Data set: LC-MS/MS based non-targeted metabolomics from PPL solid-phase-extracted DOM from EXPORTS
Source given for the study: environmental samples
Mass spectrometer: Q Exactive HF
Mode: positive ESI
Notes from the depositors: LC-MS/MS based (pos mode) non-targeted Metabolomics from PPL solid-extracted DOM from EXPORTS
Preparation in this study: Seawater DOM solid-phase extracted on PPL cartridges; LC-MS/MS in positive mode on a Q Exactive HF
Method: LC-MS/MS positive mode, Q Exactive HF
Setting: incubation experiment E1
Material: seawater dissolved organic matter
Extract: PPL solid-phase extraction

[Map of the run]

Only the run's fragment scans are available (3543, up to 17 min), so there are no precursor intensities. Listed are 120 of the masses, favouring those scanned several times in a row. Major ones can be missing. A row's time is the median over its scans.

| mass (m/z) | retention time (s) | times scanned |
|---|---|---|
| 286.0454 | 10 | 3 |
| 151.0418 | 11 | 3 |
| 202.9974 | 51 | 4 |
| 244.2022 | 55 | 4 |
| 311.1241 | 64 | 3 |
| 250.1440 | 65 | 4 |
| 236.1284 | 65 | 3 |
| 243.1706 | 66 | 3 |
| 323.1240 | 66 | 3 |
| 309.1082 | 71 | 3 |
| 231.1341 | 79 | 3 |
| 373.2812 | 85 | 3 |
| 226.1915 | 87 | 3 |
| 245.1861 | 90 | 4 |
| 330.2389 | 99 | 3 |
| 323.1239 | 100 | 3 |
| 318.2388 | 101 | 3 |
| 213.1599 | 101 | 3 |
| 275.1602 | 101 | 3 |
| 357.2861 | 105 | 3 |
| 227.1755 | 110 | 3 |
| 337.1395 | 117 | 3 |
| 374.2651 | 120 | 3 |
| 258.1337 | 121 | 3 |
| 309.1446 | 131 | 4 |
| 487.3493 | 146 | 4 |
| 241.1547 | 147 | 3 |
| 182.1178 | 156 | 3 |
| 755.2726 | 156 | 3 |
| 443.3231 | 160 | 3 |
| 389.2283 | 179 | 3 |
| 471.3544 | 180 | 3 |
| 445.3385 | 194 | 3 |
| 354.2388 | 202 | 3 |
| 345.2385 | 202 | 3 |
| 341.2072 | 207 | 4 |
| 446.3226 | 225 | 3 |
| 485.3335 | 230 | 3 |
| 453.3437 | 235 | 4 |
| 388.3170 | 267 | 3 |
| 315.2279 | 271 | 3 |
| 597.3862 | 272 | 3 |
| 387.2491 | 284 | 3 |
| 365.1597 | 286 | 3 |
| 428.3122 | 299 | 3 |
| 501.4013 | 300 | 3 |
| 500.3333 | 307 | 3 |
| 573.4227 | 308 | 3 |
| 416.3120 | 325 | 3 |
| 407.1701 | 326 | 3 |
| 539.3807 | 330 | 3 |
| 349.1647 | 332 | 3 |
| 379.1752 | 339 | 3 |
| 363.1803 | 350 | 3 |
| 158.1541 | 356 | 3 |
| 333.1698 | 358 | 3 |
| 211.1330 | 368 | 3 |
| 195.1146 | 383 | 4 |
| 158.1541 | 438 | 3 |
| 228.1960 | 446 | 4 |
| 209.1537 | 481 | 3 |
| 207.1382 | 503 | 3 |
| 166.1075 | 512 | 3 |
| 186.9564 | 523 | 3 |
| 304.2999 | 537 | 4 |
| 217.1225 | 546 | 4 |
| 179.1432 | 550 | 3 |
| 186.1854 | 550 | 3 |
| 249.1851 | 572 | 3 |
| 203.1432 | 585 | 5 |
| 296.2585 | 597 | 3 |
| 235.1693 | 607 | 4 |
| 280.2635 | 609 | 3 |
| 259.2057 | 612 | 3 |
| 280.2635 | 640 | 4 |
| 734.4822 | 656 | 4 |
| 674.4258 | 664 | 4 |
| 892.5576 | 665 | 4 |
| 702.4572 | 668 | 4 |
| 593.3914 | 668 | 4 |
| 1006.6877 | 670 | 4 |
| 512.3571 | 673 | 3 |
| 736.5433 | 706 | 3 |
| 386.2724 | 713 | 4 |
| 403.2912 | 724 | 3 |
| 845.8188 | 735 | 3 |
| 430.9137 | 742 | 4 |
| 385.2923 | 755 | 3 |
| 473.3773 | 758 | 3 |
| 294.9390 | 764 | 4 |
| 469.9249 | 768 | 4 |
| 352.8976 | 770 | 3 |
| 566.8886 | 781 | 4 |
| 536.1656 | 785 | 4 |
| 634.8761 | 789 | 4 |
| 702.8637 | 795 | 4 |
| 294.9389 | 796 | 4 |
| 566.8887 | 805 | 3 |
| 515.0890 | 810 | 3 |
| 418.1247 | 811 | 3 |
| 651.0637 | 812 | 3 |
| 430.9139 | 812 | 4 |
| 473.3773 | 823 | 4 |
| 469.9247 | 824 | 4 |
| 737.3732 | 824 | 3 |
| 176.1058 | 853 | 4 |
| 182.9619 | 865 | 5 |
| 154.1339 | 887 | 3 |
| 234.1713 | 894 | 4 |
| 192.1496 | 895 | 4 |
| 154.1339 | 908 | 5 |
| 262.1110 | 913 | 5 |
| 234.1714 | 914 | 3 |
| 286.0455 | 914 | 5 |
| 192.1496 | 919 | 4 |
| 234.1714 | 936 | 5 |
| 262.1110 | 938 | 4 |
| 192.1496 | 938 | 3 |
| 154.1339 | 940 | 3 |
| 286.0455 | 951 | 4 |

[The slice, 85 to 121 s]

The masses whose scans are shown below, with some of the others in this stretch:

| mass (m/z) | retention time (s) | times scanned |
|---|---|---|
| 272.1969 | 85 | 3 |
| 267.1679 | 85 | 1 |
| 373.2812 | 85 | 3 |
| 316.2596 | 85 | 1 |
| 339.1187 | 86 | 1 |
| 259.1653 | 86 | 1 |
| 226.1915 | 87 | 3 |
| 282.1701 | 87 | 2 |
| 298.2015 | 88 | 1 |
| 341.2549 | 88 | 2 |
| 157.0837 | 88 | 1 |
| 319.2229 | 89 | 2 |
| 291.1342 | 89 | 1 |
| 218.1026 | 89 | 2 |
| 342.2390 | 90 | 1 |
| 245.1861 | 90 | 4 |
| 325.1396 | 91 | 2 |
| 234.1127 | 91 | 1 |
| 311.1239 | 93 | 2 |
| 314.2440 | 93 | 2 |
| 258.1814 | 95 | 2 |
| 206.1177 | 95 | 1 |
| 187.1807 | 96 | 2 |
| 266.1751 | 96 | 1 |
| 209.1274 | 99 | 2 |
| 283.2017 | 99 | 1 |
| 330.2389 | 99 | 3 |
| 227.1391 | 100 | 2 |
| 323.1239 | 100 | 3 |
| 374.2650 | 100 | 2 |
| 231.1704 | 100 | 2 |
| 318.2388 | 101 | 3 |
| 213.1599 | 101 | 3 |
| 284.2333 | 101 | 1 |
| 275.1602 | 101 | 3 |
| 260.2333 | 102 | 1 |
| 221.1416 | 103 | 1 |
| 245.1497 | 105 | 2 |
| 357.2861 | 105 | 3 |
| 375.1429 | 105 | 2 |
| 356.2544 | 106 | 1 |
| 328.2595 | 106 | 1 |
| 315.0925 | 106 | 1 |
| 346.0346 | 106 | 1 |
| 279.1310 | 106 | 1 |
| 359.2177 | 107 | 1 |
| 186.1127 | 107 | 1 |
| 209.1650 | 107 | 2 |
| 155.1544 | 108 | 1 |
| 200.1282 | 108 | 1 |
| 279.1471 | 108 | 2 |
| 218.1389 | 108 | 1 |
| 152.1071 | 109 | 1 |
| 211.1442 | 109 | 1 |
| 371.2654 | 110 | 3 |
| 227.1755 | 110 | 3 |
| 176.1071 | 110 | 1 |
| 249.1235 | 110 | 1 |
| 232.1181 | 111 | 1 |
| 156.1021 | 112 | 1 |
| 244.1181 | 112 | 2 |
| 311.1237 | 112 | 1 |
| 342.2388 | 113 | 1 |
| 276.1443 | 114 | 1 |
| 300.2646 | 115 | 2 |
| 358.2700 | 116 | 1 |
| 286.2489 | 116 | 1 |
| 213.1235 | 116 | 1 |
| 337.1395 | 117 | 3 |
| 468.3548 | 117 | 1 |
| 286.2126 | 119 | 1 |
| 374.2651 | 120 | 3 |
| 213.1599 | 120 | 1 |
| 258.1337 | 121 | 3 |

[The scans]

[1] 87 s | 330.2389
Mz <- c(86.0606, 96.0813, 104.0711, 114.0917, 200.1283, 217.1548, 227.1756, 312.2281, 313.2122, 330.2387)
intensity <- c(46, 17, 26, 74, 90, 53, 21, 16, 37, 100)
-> C16H32N3O4+; most likely C16H31N3O4 as [M+H]+. No structure assigned. Estimated probability 1.00. Likely class: Carboxylic acids and derivatives.
Peaks: m/z 86.0606 C4H8NO+ | m/z 96.0813 C6H10N+ | m/z 104.0711 C4H10NO2+ | m/z 114.0917 C6H12NO+ | m/z 200.1283 C10H18NO3+ | m/z 217.1548 C10H21N2O3+ | m/z 227.1756 C12H23N2O2+ | m/z 330.2387 C16H32N3O4+ (precursor)
Possible structures for C16H31N3O4 [M+H]+ (probability): NCCCCCC(=O)NCCCCCC(=O)NCCCC(=O)O (in silico) 0.21 | not listed 0.79

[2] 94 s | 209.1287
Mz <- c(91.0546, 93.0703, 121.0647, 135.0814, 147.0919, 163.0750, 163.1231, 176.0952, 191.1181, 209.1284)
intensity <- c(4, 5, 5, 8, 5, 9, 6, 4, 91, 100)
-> Composition C11H17N2O2+; not identified further. Estimated probability 0.99.
Peaks: m/z 91.0546 C7H7+ | m/z 93.0703 C7H9+ | m/z 121.0647 C8H9O+ loss of C3H8N2O | m/z 135.0814 C9H11O+ loss of C2H6N2O | m/z 147.0919 C9H11N2+ loss of C2H6O2 | m/z 163.0750 C10H11O2+ loss of CH6N2 | m/z 163.1231 C10H15N2+ loss of CH2O2 | m/z 191.1181 C11H15N2O+ loss of H2O | m/z 209.1284 C11H17N2O2+ (precursor)

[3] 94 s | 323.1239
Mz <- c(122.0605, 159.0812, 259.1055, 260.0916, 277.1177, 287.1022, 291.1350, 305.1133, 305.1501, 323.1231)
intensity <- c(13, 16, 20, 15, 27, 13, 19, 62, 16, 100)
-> Tentative composition C15H19N2O6+. A better scan would help confirm this. Estimated probability 0.84.
Peaks: m/z 122.0605 C7H8NO+ | m/z 159.0812 C11H11O+ | m/z 259.1055 C11H17NO6+• | m/z 323.1231 C15H19N2O6+ (precursor)

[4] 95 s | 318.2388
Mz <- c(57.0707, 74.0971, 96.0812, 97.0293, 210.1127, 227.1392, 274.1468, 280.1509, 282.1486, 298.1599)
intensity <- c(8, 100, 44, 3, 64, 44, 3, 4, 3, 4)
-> C15H32N3O4+; most likely C15H28N2O4 as [M+NH4]+. No structure assigned. A better scan would help confirm this. Estimated probability 0.81.
Peaks: m/z 57.0707 C4H9+ | m/z 74.0971 C4H12N+ | m/z 96.0812 C6H10N+

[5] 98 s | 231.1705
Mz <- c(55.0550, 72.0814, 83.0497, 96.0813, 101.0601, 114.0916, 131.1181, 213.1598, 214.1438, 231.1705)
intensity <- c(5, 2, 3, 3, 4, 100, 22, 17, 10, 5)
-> Composition C11H23N2O3+; not identified further. Estimated probability 0.96.
Peaks: m/z 55.0550 C4H7+ | m/z 114.0916 C6H12NO+ | m/z 131.1181 C6H15N2O+ | m/z 213.1598 C11H21N2O2+ loss of H2O | m/z 214.1438 C11H20NO3+ loss of NH3 | m/z 231.1705 C11H23N2O3+ (precursor)

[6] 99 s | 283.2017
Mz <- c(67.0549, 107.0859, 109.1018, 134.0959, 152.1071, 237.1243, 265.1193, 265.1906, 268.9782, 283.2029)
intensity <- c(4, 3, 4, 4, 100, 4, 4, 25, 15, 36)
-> C15H27N2O3+; most likely C15H26N2O3 as [M+H]+. No structure assigned. Estimated probability 0.89.
Peaks: m/z 67.0549 C5H7+ | m/z 109.1018 C8H13+ | m/z 152.1071 C9H14NO+ | m/z 283.2029 C15H27N2O3+ (precursor)

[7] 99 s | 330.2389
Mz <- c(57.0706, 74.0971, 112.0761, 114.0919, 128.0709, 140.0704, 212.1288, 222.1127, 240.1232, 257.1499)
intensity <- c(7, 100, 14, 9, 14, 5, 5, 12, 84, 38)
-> Composition C16H32N3O4+; not identified further. A better scan would help confirm this. Estimated probability 0.92.
Peaks: m/z 57.0706 C4H9+ | m/z 74.0971 C4H12N+ | m/z 112.0761 C6H10NO+ | m/z 114.0919 C6H12NO+ | m/z 128.0709 C6H10NO2+ | m/z 140.0704 C7H10NO2+ | m/z 212.1288 C11H18NO3+ | m/z 257.1499 C12H21N2O4+ loss of C4H11N

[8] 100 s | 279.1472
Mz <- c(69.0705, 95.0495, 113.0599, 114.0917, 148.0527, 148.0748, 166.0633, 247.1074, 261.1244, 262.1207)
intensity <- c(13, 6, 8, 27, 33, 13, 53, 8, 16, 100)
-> Tentative composition C12H24ClN2O3+. Estimated probability 0.50.
Peaks: m/z 69.0705 C5H9+ | m/z 95.0495 C6H7O+ | m/z 113.0599 C6H9O2+ | m/z 114.0917 C6H12NO+ | m/z 148.0527 C6H11ClNO+ | m/z 166.0633 C6H13ClNO2+ | m/z 262.1207 C12H21ClNO3+ loss of NH3

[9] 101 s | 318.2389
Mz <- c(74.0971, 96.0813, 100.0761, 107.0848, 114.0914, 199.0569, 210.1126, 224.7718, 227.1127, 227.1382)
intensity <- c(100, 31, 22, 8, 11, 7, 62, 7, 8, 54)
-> C15H32N3O4+; most likely C15H28N2O4 as [M+NH4]+. No structure assigned. A better scan would help confirm this. Estimated probability 0.81.
Peaks: m/z 74.0971 C4H12N+ | m/z 96.0813 C6H10N+ | m/z 100.0761 C5H10NO+ | m/z 114.0914 C6H12NO+

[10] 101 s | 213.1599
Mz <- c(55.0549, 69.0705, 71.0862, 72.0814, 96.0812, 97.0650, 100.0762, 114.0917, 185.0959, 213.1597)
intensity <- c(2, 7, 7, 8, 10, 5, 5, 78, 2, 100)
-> Composition C11H21N2O2+; not identified further. Estimated probability 0.99.
Peaks: m/z 69.0705 C5H9+ | m/z 71.0862 C5H11+ | m/z 72.0814 C4H10N+ | m/z 96.0812 C6H10N+ | m/z 97.0650 C6H9O+ | m/z 100.0762 C5H10NO+ | m/z 114.0917 C6H12NO+ loss of C5H9NO | m/z 213.1597 C11H21N2O2+ (precursor)

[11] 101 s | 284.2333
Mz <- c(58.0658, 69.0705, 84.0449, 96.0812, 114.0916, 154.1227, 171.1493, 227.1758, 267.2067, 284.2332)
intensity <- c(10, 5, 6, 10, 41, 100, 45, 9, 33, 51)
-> C15H30N3O2+; most likely C15H29N3O2 as [M+H]+. No structure assigned. Estimated probability 0.98.
Peaks: m/z 58.0658 C3H8N+ | m/z 69.0705 C5H9+ | m/z 84.0449 C4H6NO+ | m/z 96.0812 C6H10N+ | m/z 114.0916 C6H12NO+ | m/z 154.1227 C9H16NO+ | m/z 171.1493 C9H19N2O+ | m/z 227.1758 C12H23N2O2+ loss of C3H7N | m/z 267.2067 C15H27N2O2+ loss of NH3 | m/z 284.2332 C15H30N3O2+ (precursor)

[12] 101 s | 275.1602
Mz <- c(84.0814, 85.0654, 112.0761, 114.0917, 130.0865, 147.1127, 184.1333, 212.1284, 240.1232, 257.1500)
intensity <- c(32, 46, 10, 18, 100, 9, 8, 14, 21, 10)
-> Composition C12H23N2O5+; not identified further. Estimated probability 1.00. Likely class: Carboxylic acids and derivatives.
Peaks: m/z 84.0814 C5H10N+ | m/z 85.0654 C5H9O+ | m/z 112.0761 C6H10NO+ | m/z 114.0917 C6H12NO+ | m/z 130.0865 C6H12NO2+ | m/z 147.1127 C6H15N2O2+ | m/z 184.1333 C10H18NO2+ loss of C2H5NO3 | m/z 212.1284 C11H18NO3+ loss of CH5NO2 | m/z 240.1232 C12H18NO4+ loss of H2O + NH3 | m/z 257.1500 C12H21N2O4+ loss of H2O

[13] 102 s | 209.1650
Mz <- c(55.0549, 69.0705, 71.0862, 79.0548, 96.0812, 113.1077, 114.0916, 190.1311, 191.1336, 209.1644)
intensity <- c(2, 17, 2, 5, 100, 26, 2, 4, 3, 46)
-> Composition C12H21N2O+; not identified further. Estimated probability 0.99.
Peaks: m/z 69.0705 C5H9+ | m/z 79.0548 C6H7+ | m/z 96.0812 C6H10N+ | m/z 113.1077 C6H13N2+ loss of C6H8O | m/z 209.1644 C12H21N2O+ (precursor)

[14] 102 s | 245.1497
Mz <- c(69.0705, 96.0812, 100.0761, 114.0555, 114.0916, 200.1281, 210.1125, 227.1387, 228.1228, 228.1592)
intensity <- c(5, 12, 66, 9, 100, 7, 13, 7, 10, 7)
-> Composition C11H21N2O4+; not identified further. Estimated probability 1.00.
Peaks: m/z 69.0705 C5H9+ | m/z 96.0812 C6H10N+ | m/z 100.0761 C5H10NO+ | m/z 114.0555 C5H8NO2+ | m/z 114.0916 C6H12NO+ | m/z 200.1281 C10H18NO3+ loss of CH3NO | m/z 210.1125 C11H16NO3+ loss of H2O + NH3

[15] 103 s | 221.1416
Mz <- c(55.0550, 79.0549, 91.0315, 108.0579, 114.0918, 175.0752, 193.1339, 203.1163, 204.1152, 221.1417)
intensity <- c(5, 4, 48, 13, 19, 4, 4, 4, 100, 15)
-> C10H22ClN2O+; most likely C10H21ClN2O as [M+H]+. No structure assigned. Estimated probability 0.98.
Peaks: m/z 55.0550 C4H7+ | m/z 91.0315 C4H8Cl+ | m/z 108.0579 C4H11ClN+ | m/z 114.0918 C6H12NO+ | m/z 204.1152 C10H19ClNO+ loss of NH3 | m/z 221.1417 C10H22ClN2O+ (precursor)
Possible structures for C10H21ClN2O [M+H]+ (probability): NCCCCCC(=O)NCCCCCl (in silico) 0.17 | not listed 0.83

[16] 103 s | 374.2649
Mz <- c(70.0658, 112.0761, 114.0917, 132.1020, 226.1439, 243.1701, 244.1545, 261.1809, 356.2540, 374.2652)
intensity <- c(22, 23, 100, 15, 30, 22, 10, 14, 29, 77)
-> C18H36N3O5+; most likely C18H35N3O5 as [M+H]+. No structure assigned. Estimated probability 0.97.
Peaks: m/z 70.0658 C4H8N+ | m/z 112.0761 C6H10NO+ | m/z 114.0917 C6H12NO+ | m/z 132.1020 C6H14NO2+ | m/z 226.1439 C12H20NO3+ | m/z 244.1545 C12H22NO4+ | m/z 261.1809 C12H25N2O4+ | m/z 374.2652 C18H36N3O5+ (precursor)

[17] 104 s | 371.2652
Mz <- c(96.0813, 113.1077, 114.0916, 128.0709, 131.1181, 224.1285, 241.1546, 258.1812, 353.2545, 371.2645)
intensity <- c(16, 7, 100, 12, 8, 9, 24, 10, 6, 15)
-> C18H35N4O4+; most likely C18H34N4O4 as [M+H]+. No structure assigned. Estimated probability 0.94.
Peaks: m/z 96.0813 C6H10N+ | m/z 113.1077 C6H13N2+ | m/z 114.0916 C6H12NO+ | m/z 128.0709 C6H10NO2+ | m/z 131.1181 C6H15N2O+ | m/z 224.1285 C12H18NO3+ | m/z 241.1546 C12H21N2O3+ | m/z 258.1812 C12H24N3O3+ | m/z 371.2645 C18H35N4O4+ (precursor)
Possible structures for C18H34N4O4 [M+H]+ (probability): NC(=O)CCCCCNC(=O)CCCCC(=O)NCCCCCC(N)=O (in silico) 0.07 | NC(=O)CCCCCNC(=O)CCCCCNC(=O)CCCCC(N)=O (in silico) 0.04 | not listed 0.89

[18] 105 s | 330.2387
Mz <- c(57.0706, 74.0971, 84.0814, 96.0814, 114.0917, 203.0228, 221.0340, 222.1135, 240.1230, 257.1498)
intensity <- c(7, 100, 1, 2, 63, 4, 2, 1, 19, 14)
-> Composition C16H32N3O4+; not identified further. Estimated probability 0.94. Likely class: Carboxylic acids and derivatives.
Peaks: m/z 57.0706 C4H9+ | m/z 74.0971 C4H12N+ | m/z 114.0917 C6H12NO+ | m/z 257.1498 C12H21N2O4+ loss of C4H11N

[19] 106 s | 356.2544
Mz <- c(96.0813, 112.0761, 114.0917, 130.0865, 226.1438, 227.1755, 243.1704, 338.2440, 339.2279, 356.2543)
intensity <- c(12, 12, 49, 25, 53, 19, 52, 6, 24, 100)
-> Composition C18H34N3O4+; not identified further. Estimated probability 0.99.
Peaks: m/z 96.0813 C6H10N+ | m/z 112.0761 C6H10NO+ | m/z 114.0917 C6H12NO+ | m/z 130.0865 C6H12NO2+ | m/z 226.1438 C12H20NO3+ | m/z 227.1755 C12H23N2O2+ | m/z 243.1704 C12H23N2O3+ | m/z 338.2440 C18H32N3O3+ loss of H2O | m/z 356.2543 C18H34N3O4+ (precursor)

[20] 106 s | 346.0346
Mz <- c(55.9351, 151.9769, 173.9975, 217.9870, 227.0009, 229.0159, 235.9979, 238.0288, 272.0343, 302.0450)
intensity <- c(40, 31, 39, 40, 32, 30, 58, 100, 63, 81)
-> Likely iron adduct ion: FeC12H18O8+. Estimated probability 0.85.

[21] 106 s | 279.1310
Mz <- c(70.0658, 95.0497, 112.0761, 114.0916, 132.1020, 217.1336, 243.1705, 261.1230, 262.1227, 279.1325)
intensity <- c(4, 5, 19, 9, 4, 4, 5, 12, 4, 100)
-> Low-mass fragments fit 132.1020 C6H14NO2+, 114.0916 C6H12NO+, 112.0761 C6H10NO+, 95.0497 C6H7O+, 70.0658 C4H8N+. Formula: undetermined. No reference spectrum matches.

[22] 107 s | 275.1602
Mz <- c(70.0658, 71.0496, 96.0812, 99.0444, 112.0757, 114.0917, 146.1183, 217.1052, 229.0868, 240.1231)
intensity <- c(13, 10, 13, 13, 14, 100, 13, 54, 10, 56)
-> Composition C12H23N2O5+; not identified further. Estimated probability 0.97. Likely class: Carboxylic acids and derivatives. A better scan would help confirm this.
Peaks: m/z 70.0658 C4H8N+ | m/z 71.0496 C4H7O+ | m/z 96.0812 C6H10N+ | m/z 99.0444 C5H7O2+ | m/z 112.0757 C6H10NO+ | m/z 114.0917 C6H12NO+ | m/z 146.1183 C7H16NO2+ | m/z 240.1231 C12H18NO4+ loss of H2O + NH3

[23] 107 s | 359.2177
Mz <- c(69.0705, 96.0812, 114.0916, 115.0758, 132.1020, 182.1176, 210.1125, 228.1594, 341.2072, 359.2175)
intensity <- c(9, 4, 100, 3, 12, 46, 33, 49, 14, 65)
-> C17H31N2O6+; most likely C17H30N2O6 as [M+H]+. No structure assigned. Estimated probability 0.99.
Peaks: m/z 69.0705 C5H9+ | m/z 114.0916 C6H12NO+ | m/z 132.1020 C6H14NO2+ | m/z 182.1176 C10H16NO2+ | m/z 210.1125 C11H16NO3+ | m/z 228.1594 C12H22NO3+ | m/z 359.2175 C17H31N2O6+ (precursor)
Possible structures for C17H30N2O6 [M+H]+ (probability): O=C(O)CCCCCNC(=O)CCCCCNC(=O)CCCC(=O)O (in silico) 0.19 | not listed 0.81

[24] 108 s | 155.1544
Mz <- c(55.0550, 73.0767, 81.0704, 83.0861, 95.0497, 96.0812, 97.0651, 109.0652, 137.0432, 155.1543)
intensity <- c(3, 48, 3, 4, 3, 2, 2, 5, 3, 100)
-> Composition C9H19N2+; not identified further. Estimated probability 0.99. Likely class: Organonitrogen compounds.
Peaks: m/z 55.0550 C4H7+ | m/z 73.0767 C3H9N2+ loss of C6H10 | m/z 81.0704 C6H9+ loss of C3H10N2 | m/z 83.0861 C6H11+ loss of C3H8N2 | m/z 96.0812 C6H10N+ loss of C3H9N | m/z 155.1543 C9H19N2+ (precursor)

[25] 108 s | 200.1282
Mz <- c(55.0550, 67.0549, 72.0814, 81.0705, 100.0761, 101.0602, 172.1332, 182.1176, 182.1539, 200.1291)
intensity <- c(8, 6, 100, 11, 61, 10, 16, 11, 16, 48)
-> Composition C10H18NO3+; not identified further. Estimated probability 1.00.
Peaks: m/z 55.0550 C4H7+ | m/z 67.0549 C5H7+ | m/z 72.0814 C4H10N+ | m/z 81.0705 C6H9+ | m/z 100.0761 C5H10NO+ | m/z 101.0602 C5H9O2+ loss of C5H9NO | m/z 172.1332 C9H18NO2+ loss of CO | m/z 182.1176 C10H16NO2+ loss of H2O | m/z 200.1291 C10H18NO3+ (precursor)

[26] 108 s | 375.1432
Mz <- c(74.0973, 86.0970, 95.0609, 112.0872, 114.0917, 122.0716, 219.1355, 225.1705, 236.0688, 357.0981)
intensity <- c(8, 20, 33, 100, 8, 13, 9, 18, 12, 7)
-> Low-mass fragments fit 122.0716 C6H8N3+, 114.0917 C6H12NO+, 112.0872 C5H10N3+, 95.0609 C5H7N2+, 86.0970 C5H12N+. Formula: undetermined. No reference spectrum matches.

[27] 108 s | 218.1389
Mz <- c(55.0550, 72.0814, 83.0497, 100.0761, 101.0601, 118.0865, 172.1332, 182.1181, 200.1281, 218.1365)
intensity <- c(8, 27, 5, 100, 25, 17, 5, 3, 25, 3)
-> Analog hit: 3-hydroxynonanoyl 2-aminopentanoic acid | CCCCCCC(O)CC(=O)NC(CCC)C(=O)O | [M+H]+ | delta -56.0626 | -C4H8. Formula C10H19NO4, [M+H]+. Probably C4H8 fewer (shorter chain); the site is not known. Treat the relationship as a lead only.
Peaks: m/z 55.0550 C4H7+ | m/z 83.0497 C5H7O+ | m/z 100.0761 C5H10NO+ | m/z 101.0601 C5H9O2+ | m/z 118.0865 C5H12NO2+ | m/z 182.1181 C10H16NO2+ loss of 2 H2O | m/z 200.1281 C10H18NO3+ loss of H2O

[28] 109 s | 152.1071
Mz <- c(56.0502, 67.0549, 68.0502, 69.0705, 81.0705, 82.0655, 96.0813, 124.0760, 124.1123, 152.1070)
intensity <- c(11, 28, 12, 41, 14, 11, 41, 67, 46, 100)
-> Composition C9H14NO+; not identified further. Estimated probability 1.00.
Peaks: m/z 56.0502 C3H6N+ loss of C6H8O | m/z 67.0549 C5H7+ loss of C4H7NO | m/z 68.0502 C4H6N+ loss of C5H8O | m/z 69.0705 C5H9+ loss of C4H5NO | m/z 81.0705 C6H9+ loss of C3H5NO | m/z 82.0655 C5H8N+ loss of C4H6O | m/z 96.0813 C6H10N+ loss of C3H4O | m/z 124.0760 C7H10NO+ loss of C2H4 | m/z 124.1123 C8H14N+ loss of CO | m/z 152.1070 C9H14NO+ (precursor)

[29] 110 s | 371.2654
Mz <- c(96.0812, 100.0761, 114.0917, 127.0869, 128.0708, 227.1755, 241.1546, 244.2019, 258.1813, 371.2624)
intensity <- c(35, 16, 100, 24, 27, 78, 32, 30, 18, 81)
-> Low-mass fragments fit 128.0708 C6H10NO2+, 127.0869 C6H11N2O+, 114.0917 C6H12NO+, 100.0761 C5H10NO+, 96.0812 C6H10N+. Formula: undetermined. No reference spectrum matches.

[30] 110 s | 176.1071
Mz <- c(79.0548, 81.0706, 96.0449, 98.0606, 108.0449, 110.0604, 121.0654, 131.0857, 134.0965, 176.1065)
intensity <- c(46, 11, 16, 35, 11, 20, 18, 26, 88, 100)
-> Composition C11H14NO+; not identified further. Estimated probability 1.00.
Peaks: m/z 79.0548 C6H7+ loss of C5H7NO | m/z 81.0706 C6H9+ loss of C5H5NO | m/z 96.0449 C5H6NO+ loss of C6H8 | m/z 98.0606 C5H8NO+ loss of C6H6 | m/z 108.0449 C6H6NO+ loss of C5H8 | m/z 110.0604 C6H8NO+ loss of C5H6 | m/z 121.0654 C8H9O+ loss of C3H5N | m/z 131.0857 C10H11+ loss of CH3NO | m/z 134.0965 C9H12N+ loss of C2H2O | m/z 176.1065 C11H14NO+ (precursor)

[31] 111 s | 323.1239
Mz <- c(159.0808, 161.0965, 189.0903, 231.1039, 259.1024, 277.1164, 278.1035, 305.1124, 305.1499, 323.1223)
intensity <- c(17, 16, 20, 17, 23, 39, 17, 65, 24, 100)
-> Mass differences fit CH3NO to 278.1035. Formula: undetermined. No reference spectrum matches.

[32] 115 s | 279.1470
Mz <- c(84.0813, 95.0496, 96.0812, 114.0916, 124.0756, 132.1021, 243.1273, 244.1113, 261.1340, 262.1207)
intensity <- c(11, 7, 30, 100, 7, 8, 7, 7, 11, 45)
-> Tentative composition C12H24ClN2O3+. Estimated probability 0.56.
Peaks: m/z 84.0813 C5H10N+ | m/z 95.0496 C6H7O+ | m/z 96.0812 C6H10N+ | m/z 114.0916 C6H12NO+ | m/z 124.0756 C7H10NO+ | m/z 132.1021 C6H14NO2+ | m/z 243.1273 C12H20ClN2O+ loss of 2 H2O | m/z 244.1113 C12H19ClNO2+ loss of H2O + NH3 | m/z 262.1207 C12H21ClNO3+ loss of NH3

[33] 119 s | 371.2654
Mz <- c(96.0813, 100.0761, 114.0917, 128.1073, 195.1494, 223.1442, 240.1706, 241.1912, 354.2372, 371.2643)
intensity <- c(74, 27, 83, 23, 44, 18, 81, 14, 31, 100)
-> Low-mass fragments fit 128.1073 C7H14NO+, 114.0917 C6H12NO+, 100.0761 C5H10NO+, 96.0813 C6H10N+. Formula: undetermined. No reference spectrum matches.

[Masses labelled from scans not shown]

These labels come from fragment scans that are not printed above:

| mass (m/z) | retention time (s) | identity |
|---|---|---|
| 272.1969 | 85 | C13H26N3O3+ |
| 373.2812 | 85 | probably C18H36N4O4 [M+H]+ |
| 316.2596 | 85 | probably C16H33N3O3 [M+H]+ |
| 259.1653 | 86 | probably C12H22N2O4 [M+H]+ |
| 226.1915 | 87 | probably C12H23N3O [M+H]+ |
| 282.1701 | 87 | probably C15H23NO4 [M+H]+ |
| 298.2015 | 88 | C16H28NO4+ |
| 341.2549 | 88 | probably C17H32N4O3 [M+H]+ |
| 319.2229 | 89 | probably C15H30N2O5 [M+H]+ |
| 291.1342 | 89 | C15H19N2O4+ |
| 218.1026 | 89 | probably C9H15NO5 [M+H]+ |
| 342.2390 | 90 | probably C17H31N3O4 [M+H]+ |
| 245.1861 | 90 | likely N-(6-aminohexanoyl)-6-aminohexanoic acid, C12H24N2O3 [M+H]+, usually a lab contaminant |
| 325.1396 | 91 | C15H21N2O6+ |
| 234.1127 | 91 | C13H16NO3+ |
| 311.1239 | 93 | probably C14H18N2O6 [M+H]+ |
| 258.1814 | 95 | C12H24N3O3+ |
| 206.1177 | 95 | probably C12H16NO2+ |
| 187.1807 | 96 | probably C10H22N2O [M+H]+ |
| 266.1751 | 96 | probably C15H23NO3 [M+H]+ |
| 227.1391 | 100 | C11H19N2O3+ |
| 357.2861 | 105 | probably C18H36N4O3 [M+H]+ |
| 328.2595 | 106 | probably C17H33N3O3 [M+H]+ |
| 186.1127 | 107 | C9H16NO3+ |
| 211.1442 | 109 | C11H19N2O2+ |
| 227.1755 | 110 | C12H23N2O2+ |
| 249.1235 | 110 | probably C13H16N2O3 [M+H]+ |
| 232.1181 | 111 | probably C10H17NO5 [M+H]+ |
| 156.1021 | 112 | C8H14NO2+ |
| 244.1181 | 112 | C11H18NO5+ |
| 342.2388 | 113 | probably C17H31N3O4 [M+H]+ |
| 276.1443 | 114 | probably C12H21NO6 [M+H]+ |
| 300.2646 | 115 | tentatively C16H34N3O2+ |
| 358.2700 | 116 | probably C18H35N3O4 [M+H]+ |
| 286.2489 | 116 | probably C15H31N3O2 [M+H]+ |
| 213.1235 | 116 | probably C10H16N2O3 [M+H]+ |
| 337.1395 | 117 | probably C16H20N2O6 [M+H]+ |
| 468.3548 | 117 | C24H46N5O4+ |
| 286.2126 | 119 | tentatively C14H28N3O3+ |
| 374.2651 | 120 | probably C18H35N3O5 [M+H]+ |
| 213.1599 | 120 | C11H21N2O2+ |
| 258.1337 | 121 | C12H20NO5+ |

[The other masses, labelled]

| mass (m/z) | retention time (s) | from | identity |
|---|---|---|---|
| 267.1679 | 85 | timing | probably [M+Na]+ of the molecule that gives 245.1861 (likely N-(6-aminohexanoyl)-6-aminohexanoic acid), usually a lab contaminant |
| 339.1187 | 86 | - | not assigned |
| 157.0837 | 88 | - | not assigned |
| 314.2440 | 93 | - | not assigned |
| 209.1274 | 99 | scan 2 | C11H17N2O2+ |
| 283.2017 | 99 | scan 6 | probably C15H26N2O3 [M+H]+ |
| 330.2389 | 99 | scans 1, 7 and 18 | probably C16H31N3O4 [M+H]+ |
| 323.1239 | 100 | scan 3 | tentatively C15H19N2O6+ |
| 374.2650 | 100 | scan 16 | probably C18H35N3O5 [M+H]+ |
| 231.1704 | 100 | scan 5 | C11H23N2O3+ |
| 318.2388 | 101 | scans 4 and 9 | probably C15H28N2O4 [M+NH4]+ |
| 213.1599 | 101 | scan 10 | C11H21N2O2+ |
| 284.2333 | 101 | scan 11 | probably C15H29N3O2 [M+H]+ |
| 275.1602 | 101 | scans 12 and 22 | C12H23N2O5+ |
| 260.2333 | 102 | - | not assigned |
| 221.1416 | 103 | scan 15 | probably C10H21ClN2O [M+H]+ |
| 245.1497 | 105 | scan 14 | C11H21N2O4+ |
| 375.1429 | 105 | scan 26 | not assigned |
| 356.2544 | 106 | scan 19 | C18H34N3O4+ |
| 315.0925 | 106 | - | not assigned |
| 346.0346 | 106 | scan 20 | probably an iron adduct ion |
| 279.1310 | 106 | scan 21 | not assigned |
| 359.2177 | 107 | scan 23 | probably C17H30N2O6 [M+H]+ |
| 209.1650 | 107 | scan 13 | C12H21N2O+ |
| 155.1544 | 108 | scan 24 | C9H19N2+ |
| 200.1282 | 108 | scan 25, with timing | probably [M+H-H2O]+ of the molecule that gives 218.1389 (C10H19NO4) |
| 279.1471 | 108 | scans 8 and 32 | tentatively C12H24ClN2O3+ |
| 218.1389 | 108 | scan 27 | probably C10H19NO4 [M+H]+ |
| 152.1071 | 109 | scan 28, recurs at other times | C9H14NO+ (perhaps background, or a peak's tail) |
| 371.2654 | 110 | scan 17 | probably C18H34N4O4 [M+H]+ |
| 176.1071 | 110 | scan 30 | C11H14NO+ |
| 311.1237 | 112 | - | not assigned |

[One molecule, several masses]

- At 90 s, 2 masses probably come from one molecule, likely N-(6-aminohexanoyl)-6-aminohexanoic acid (C12H24N2O3), usually a lab contaminant: 245.1861 [M+H]+ and 267.1679 [M+Na]+.
- At 108 s, 2 masses probably come from one molecule, C10H19NO4: 218.1389 [M+H]+ and 200.1282 [M+H-H2O]+.